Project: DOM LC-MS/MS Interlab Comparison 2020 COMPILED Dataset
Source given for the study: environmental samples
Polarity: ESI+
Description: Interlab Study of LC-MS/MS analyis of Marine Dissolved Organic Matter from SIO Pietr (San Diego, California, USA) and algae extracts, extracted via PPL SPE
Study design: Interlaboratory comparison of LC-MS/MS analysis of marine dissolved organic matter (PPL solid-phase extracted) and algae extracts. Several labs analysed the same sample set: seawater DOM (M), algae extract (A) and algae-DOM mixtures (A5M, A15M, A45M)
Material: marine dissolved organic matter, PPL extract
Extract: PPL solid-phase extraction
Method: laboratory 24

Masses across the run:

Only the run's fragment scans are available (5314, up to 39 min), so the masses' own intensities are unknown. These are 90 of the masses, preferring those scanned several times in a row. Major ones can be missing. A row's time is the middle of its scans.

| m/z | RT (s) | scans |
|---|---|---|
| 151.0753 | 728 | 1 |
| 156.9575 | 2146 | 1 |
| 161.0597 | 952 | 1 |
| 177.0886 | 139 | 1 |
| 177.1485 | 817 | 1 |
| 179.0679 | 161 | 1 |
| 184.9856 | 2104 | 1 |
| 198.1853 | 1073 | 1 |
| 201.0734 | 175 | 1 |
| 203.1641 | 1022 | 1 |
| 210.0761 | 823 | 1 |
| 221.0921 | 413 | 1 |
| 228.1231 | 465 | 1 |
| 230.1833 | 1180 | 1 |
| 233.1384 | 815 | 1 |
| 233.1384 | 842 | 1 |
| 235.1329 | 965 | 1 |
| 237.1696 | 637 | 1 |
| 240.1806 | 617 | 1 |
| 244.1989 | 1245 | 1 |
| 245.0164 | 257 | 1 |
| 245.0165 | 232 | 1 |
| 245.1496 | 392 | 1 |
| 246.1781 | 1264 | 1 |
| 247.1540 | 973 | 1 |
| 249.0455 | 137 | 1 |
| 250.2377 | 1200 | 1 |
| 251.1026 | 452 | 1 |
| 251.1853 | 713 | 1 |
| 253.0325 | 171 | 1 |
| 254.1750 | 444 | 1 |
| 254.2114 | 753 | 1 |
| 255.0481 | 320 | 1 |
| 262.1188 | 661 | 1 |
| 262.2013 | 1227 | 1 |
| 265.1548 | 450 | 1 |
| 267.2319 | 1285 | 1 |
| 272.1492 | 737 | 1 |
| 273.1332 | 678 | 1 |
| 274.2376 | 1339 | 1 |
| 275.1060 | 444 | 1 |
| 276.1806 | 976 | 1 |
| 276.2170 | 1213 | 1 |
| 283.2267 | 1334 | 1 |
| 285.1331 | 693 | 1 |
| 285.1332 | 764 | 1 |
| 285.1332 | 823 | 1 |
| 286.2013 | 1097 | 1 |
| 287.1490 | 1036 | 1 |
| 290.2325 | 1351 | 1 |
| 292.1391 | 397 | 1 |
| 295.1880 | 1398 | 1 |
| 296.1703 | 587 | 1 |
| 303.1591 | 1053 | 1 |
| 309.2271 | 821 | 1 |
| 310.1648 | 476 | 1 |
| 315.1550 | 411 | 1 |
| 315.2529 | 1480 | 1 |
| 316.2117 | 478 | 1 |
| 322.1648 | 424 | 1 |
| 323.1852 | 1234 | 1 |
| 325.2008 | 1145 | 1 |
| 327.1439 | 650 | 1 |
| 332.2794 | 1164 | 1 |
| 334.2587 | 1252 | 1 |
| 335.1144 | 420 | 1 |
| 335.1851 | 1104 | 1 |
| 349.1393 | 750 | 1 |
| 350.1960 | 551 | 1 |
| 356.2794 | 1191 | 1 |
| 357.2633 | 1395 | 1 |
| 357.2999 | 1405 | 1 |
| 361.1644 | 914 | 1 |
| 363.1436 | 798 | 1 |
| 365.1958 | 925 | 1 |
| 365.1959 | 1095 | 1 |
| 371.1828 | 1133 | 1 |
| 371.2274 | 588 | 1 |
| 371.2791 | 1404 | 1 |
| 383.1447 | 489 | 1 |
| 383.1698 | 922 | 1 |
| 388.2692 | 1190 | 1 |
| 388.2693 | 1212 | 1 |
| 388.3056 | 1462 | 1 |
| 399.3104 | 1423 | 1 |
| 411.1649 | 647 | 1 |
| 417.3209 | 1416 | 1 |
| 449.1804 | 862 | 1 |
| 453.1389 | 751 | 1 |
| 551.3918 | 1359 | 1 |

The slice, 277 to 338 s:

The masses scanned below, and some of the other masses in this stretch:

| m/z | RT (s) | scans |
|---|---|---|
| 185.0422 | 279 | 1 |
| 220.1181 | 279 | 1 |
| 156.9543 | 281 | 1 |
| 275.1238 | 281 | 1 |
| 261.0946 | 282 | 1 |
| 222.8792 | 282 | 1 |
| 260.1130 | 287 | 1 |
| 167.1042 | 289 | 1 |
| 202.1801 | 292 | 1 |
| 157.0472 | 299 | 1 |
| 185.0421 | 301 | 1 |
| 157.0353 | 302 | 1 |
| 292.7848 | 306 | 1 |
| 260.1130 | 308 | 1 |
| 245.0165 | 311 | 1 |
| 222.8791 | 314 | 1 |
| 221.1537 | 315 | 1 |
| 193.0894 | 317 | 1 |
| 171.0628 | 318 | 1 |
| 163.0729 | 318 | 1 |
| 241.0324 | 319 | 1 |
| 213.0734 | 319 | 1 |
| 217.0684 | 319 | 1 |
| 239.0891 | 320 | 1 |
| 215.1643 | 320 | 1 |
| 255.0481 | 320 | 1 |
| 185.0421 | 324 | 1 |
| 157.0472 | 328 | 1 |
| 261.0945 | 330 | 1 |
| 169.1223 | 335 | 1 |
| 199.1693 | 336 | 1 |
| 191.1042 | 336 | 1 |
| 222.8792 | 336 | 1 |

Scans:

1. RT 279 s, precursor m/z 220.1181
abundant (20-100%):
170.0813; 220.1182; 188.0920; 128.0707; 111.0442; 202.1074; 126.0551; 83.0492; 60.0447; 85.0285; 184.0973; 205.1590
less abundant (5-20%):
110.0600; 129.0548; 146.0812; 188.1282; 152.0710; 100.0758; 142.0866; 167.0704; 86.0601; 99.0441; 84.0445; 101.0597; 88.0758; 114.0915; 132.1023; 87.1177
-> Ion C9H18NO5+, likely [M+H]+ of C9H17NO5; structure open. Likely class: Organooxygen compounds.
Peak formulas, by exact mass:
- 220.1182: precursor
- 202.1074: C9H16NO4+
- 188.0920: C8H14NO4+
- 184.0973: C9H14NO3+
- 170.0813: C8H12NO3+
- 167.0704: C9H11O3+
- 152.0710: C8H10NO2+
- 146.0812: C6H12NO3+
- 142.0866: C7H12NO2+
- 132.1023: C6H14NO2+
- 129.0548: C6H9O3+
- 128.0707: C6H10NO2+
- 126.0551: C6H8NO2+
- 114.0915: C6H12NO+
- 111.0442: C6H7O2+
- 110.0600: C6H8NO+
- 101.0597: C5H9O2+
- 100.0758: C5H10NO+
- 99.0441: C5H7O2+
- 88.0758: C4H10NO+
- 87.1177: C6H15+
- 86.0601: C4H8NO+
- 85.0285: C4H5O2+
- 84.0445: C4H6NO+
- 83.0492: C5H7O+
- 60.0447: C2H6NO+

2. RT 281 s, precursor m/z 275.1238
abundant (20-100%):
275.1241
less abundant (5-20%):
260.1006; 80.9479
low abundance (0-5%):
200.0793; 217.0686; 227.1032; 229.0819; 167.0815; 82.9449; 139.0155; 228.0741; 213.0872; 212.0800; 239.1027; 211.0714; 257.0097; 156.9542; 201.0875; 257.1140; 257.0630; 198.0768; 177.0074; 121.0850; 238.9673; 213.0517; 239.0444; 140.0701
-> Ion C11H19N2O6+, likely [M+H]+ of C11H18N2O6; structure open. Likely class: Carboxylic acids and derivatives.
Peak formulas, by exact mass:
- 275.1241: precursor
- 260.1006: C10H16N2O6+•
- 257.1140: C11H17N2O5+
- 239.1027: C11H15N2O4+
- 229.0819: C9H13N2O5+
- 228.0741: C9H12N2O5+•
- 227.1032: C10H15N2O4+
- 213.0872: C9H13N2O4+
- 213.0517: C8H9N2O5+
- 211.0714: C9H11N2O4+
- 201.0875: C8H13N2O4+
- 200.0793: C8H12N2O4+•
- 198.0768: C9H12NO4+
- 167.0815: C8H11N2O2+

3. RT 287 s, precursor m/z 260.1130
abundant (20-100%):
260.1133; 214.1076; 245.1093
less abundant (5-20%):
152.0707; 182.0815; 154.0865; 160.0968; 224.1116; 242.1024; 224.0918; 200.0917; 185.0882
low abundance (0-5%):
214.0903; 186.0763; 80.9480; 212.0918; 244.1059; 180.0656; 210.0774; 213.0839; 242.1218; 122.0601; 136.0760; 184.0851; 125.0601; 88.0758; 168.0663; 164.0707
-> Ion C11H18NO6+, likely [M+H]+ of C11H17NO6; structure open.
Peak formulas, by exact mass:
- 260.1133: precursor
- 242.1024: C11H16NO5+
- 224.0918: C11H14NO4+
- 214.1076: C10H16NO4+
- 212.0918: C10H14NO4+
- 200.0917: C9H14NO4+
- 186.0763: C8H12NO4+
- 182.0815: C9H12NO3+
- 180.0656: C9H10NO3+
- 168.0663: C8H10NO3+
- 164.0707: C9H10NO2+
- 160.0968: C7H14NO3+
- 154.0865: C8H12NO2+
- 152.0707: C8H10NO2+
- 136.0760: C8H10NO+
- 125.0601: C7H9O2+
- 122.0601: C7H8NO+
- 88.0758: C4H10NO+

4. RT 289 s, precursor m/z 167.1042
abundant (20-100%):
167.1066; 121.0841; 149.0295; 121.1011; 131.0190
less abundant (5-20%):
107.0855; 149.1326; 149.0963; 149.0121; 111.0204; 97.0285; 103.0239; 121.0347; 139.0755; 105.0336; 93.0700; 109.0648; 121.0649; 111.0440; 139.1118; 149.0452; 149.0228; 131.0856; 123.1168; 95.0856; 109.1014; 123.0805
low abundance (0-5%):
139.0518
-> Low-mass fragments fit 123.0805 C8H11O+, 121.0649 C8H9O+, 109.0648 C7H9O+, 95.0856 C7H11+, 93.0700 C7H9+.

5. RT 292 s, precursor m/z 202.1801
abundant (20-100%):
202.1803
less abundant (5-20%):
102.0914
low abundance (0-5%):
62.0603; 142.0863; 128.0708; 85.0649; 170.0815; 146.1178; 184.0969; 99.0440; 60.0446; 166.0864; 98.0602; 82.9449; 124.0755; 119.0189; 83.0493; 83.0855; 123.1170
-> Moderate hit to 4-Hydroxy-1-(2-hydroxyethyl)-2,2,6,6-tetramethylpiperidine, CC1(C)CC(O)CC(C)(C)N1CCO; C11H23NO2 as [M+H]+. The formula is firmer than the structure.
Peak formulas, by exact mass:
- 202.1803: precursor
- 146.1178: C7H16NO2+
- 123.1170: C9H15+
- 102.0914: C5H12NO+
- 85.0649: C5H9O+
- 83.0855: C6H11+
- 62.0603: C2H8NO+

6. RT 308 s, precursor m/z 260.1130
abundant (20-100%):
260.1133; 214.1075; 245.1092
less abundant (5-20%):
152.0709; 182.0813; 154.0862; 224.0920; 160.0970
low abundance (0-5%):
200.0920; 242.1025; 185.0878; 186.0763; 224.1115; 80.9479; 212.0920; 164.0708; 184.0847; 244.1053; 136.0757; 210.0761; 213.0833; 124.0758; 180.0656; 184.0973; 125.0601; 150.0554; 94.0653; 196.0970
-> Ion C11H18NO6+, likely [M+H]+ of C11H17NO6; structure open.
Peak formulas, by exact mass:
- 260.1133: precursor
- 242.1025: C11H16NO5+
- 224.0920: C11H14NO4+
- 214.1075: C10H16NO4+
- 212.0920: C10H14NO4+
- 210.0761: C10H12NO4+
- 200.0920: C9H14NO4+
- 196.0970: C10H14NO3+
- 186.0763: C8H12NO4+
- 184.0973: C9H14NO3+
- 182.0813: C9H12NO3+
- 180.0656: C9H10NO3+
- 164.0708: C9H10NO2+
- 160.0970: C7H14NO3+
- 154.0862: C8H12NO2+
- 152.0709: C8H10NO2+
- 150.0554: C8H8NO2+
- 136.0757: C8H10NO+
- 125.0601: C7H9O2+
- 124.0758: C7H10NO+
- 94.0653: C6H8N+

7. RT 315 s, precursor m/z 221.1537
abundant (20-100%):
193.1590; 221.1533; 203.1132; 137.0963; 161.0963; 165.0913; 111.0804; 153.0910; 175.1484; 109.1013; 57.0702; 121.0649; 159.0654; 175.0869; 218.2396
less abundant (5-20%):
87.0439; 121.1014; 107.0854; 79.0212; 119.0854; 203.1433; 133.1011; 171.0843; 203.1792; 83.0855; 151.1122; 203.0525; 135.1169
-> The ion is C14H21O2+.
Peak formulas, by exact mass:
- 221.1533: precursor
- 203.1433: C14H19O+
- 193.1590: C13H21O+
- 175.1484: C13H19+
- 165.0913: C10H13O2+
- 161.0963: C11H13O+
- 153.0910: C9H13O2+
- 151.1122: C10H15O+
- 137.0963: C9H13O+
- 135.1169: C10H15+
- 133.1011: C10H13+
- 121.1014: C9H13+
- 121.0649: C8H9O+
- 119.0854: C9H11+
- 111.0804: C7H11O+
- 109.1013: C8H13+
- 107.0854: C8H11+
- 87.0439: C4H7O2+
- 83.0855: C6H11+
- 57.0702: C4H9+

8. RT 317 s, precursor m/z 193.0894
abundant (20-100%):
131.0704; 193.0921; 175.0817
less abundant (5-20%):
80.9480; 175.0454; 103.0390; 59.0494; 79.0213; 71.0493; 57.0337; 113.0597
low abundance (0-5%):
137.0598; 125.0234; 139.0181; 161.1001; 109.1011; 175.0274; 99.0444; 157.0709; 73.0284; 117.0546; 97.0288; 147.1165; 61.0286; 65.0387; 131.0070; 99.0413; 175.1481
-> Low-mass fragments fit 131.0704 C6H11O3+, 103.0390 C4H7O3+, 71.0493 C4H7O+, 59.0494 C3H7O+, 57.0337 C3H5O+.

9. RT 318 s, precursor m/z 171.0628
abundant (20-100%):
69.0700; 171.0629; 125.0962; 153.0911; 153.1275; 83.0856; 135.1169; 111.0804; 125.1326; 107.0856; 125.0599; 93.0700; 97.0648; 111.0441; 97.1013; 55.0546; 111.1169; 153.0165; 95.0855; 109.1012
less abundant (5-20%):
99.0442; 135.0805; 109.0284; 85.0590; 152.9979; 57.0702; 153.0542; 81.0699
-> Ion C6H12NaO4+, likely [M+Na]+ of C6H12O4; structure open.

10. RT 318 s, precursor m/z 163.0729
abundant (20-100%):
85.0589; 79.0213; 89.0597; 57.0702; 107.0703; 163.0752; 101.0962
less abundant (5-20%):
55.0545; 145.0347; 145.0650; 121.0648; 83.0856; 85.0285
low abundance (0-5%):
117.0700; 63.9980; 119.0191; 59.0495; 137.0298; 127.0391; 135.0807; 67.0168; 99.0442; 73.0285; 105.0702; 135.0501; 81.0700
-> Ion C10H11O2+, likely [M+H]+ of C10H10O2; structure open. Some main peaks are unassigned, so the spectrum may be mixed.

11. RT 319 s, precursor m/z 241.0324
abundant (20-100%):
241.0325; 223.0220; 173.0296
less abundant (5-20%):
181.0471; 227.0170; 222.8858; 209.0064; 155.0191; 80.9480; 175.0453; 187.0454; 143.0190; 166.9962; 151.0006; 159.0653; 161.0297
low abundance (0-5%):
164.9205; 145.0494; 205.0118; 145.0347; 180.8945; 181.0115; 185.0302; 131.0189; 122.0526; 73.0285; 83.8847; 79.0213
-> Losses from the precursor: H2O to 223.0220, CH4O to 209.0064, 2 H2O to 205.0118. Low-mass fragments fit 145.0494 C6H9O4+, 73.0285 C3H5O2+.

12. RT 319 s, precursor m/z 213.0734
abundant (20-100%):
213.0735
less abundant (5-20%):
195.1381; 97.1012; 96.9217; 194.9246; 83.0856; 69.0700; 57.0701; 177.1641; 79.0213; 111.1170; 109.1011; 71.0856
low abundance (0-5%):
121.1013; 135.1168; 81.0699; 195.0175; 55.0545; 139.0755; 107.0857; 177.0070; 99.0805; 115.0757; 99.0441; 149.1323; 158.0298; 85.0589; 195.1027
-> Ion formula probably C8H14NaO5+. This spectrum alone may not be enough to confirm it.

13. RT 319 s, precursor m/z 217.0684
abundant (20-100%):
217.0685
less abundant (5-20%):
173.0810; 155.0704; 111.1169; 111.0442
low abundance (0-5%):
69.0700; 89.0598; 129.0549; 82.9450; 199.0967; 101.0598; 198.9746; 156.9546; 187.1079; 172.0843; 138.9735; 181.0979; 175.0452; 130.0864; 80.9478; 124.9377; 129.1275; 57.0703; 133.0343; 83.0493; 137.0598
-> Ion formula probably C7H14NaO6+. This spectrum alone may not be enough to confirm it.

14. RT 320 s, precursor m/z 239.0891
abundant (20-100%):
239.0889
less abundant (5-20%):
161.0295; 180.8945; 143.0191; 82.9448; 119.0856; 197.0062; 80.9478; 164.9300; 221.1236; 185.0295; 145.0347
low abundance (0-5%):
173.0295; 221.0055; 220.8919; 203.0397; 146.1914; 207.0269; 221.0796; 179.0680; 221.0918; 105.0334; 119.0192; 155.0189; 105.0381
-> Ion formula probably C10H16NaO5+. Another ion of the same compound would help confirm this.

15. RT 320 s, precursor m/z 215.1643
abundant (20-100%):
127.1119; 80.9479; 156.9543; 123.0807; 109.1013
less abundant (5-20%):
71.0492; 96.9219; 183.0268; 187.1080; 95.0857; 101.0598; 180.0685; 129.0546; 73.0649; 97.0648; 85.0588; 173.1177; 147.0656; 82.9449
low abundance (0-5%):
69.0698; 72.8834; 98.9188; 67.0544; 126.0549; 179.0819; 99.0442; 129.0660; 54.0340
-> Ion formula probably C12H23O3+.

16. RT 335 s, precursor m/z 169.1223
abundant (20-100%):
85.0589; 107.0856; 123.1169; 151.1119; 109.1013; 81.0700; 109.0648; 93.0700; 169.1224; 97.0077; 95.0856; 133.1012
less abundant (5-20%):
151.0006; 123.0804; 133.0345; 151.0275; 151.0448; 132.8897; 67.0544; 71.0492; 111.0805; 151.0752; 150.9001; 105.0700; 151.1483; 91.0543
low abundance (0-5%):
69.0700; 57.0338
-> Ion C10H17O2+, likely [M+H]+ of C10H16O2; structure open.
Peak formulas, by exact mass:
- 169.1224: precursor
- 151.1119: C10H15O+
- 133.1012: C10H13+
- 123.1169: C9H15+
- 123.0804: C8H11O+
- 111.0805: C7H11O+
- 109.1013: C8H13+
- 109.0648: C7H9O+
- 107.0856: C8H11+
- 105.0700: C8H9+
- 95.0856: C7H11+
- 93.0700: C7H9+
- 91.0543: C7H7+
- 81.0700: C6H9+
- 71.0492: C4H7O+
- 69.0700: C5H9+
- 67.0544: C5H7+
- 57.0338: C3H5O+

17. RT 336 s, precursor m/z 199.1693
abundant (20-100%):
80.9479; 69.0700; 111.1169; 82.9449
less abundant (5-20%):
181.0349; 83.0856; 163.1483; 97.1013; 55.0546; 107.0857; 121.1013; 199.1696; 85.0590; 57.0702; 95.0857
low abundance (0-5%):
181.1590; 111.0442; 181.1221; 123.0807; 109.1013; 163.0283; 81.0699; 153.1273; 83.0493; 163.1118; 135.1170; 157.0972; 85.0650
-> The ion is C12H23O2+.

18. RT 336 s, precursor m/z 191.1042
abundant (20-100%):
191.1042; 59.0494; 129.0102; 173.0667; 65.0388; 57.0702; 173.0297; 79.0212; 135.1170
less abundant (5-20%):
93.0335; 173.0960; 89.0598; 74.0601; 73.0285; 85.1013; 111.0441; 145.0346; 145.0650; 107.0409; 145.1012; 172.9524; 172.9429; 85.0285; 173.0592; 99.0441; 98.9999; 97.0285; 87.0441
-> Ion formula probably C10H16NaO2+.

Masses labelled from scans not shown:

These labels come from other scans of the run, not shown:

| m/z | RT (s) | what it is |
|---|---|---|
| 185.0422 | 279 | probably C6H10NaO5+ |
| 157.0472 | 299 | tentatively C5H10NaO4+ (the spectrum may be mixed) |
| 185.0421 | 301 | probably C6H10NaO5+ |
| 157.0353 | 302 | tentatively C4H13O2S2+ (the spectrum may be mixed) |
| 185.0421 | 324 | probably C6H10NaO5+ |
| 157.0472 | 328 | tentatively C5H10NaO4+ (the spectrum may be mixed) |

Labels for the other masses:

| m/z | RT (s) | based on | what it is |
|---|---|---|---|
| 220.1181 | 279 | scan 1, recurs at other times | probably C9H17NO5 [M+H]+ (perhaps background, or a peak's tail) |
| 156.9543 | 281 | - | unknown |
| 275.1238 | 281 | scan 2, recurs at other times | probably C11H18N2O6 [M+H]+ (perhaps background, or a peak's tail) |
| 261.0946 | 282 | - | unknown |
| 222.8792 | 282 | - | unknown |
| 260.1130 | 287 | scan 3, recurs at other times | probably C11H17NO6 [M+H]+ (perhaps background, or a peak's tail) |
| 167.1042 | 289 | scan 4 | unknown |
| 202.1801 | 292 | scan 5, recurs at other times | tentatively 4-Hydroxy-1-(2-hydroxyethyl)-2,2,6,6-tetramethylpiperidine or an isomer, C11H23NO2 [M+H]+, usually a lab contaminant (perhaps background, or a peak's tail) |
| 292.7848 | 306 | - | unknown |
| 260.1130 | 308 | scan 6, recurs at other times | probably C11H17NO6 [M+H]+ (perhaps background, or a peak's tail) |
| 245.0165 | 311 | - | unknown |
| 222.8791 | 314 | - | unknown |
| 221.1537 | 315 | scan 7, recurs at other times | C14H21O2+ (perhaps background, or a peak's tail) |
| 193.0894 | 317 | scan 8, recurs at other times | unknown (perhaps background, or a peak's tail) |
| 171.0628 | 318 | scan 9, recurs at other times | probably C6H12O4 [M+Na]+ (perhaps background, or a peak's tail) |
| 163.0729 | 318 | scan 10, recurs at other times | probably C10H10O2 [M+H]+ (the spectrum may be mixed) (perhaps background, or a peak's tail) |
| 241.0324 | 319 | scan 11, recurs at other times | unknown (perhaps background, or a peak's tail) |
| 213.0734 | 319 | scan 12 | tentatively C8H14NaO5+ |
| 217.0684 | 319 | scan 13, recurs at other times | tentatively C7H14NaO6+ (perhaps background, or a peak's tail) |
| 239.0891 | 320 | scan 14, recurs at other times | tentatively C10H16NaO5+ (perhaps background, or a peak's tail) |
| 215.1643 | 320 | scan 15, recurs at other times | tentatively C12H23O3+ (perhaps background, or a peak's tail) |
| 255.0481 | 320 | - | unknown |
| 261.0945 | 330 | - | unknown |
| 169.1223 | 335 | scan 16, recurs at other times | probably C10H16O2 [M+H]+ (perhaps background, or a peak's tail) |
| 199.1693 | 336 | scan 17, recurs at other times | probably C12H23O2+ (perhaps background, or a peak's tail) |
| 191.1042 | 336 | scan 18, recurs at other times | tentatively C10H16NaO2+ (perhaps background, or a peak's tail) |
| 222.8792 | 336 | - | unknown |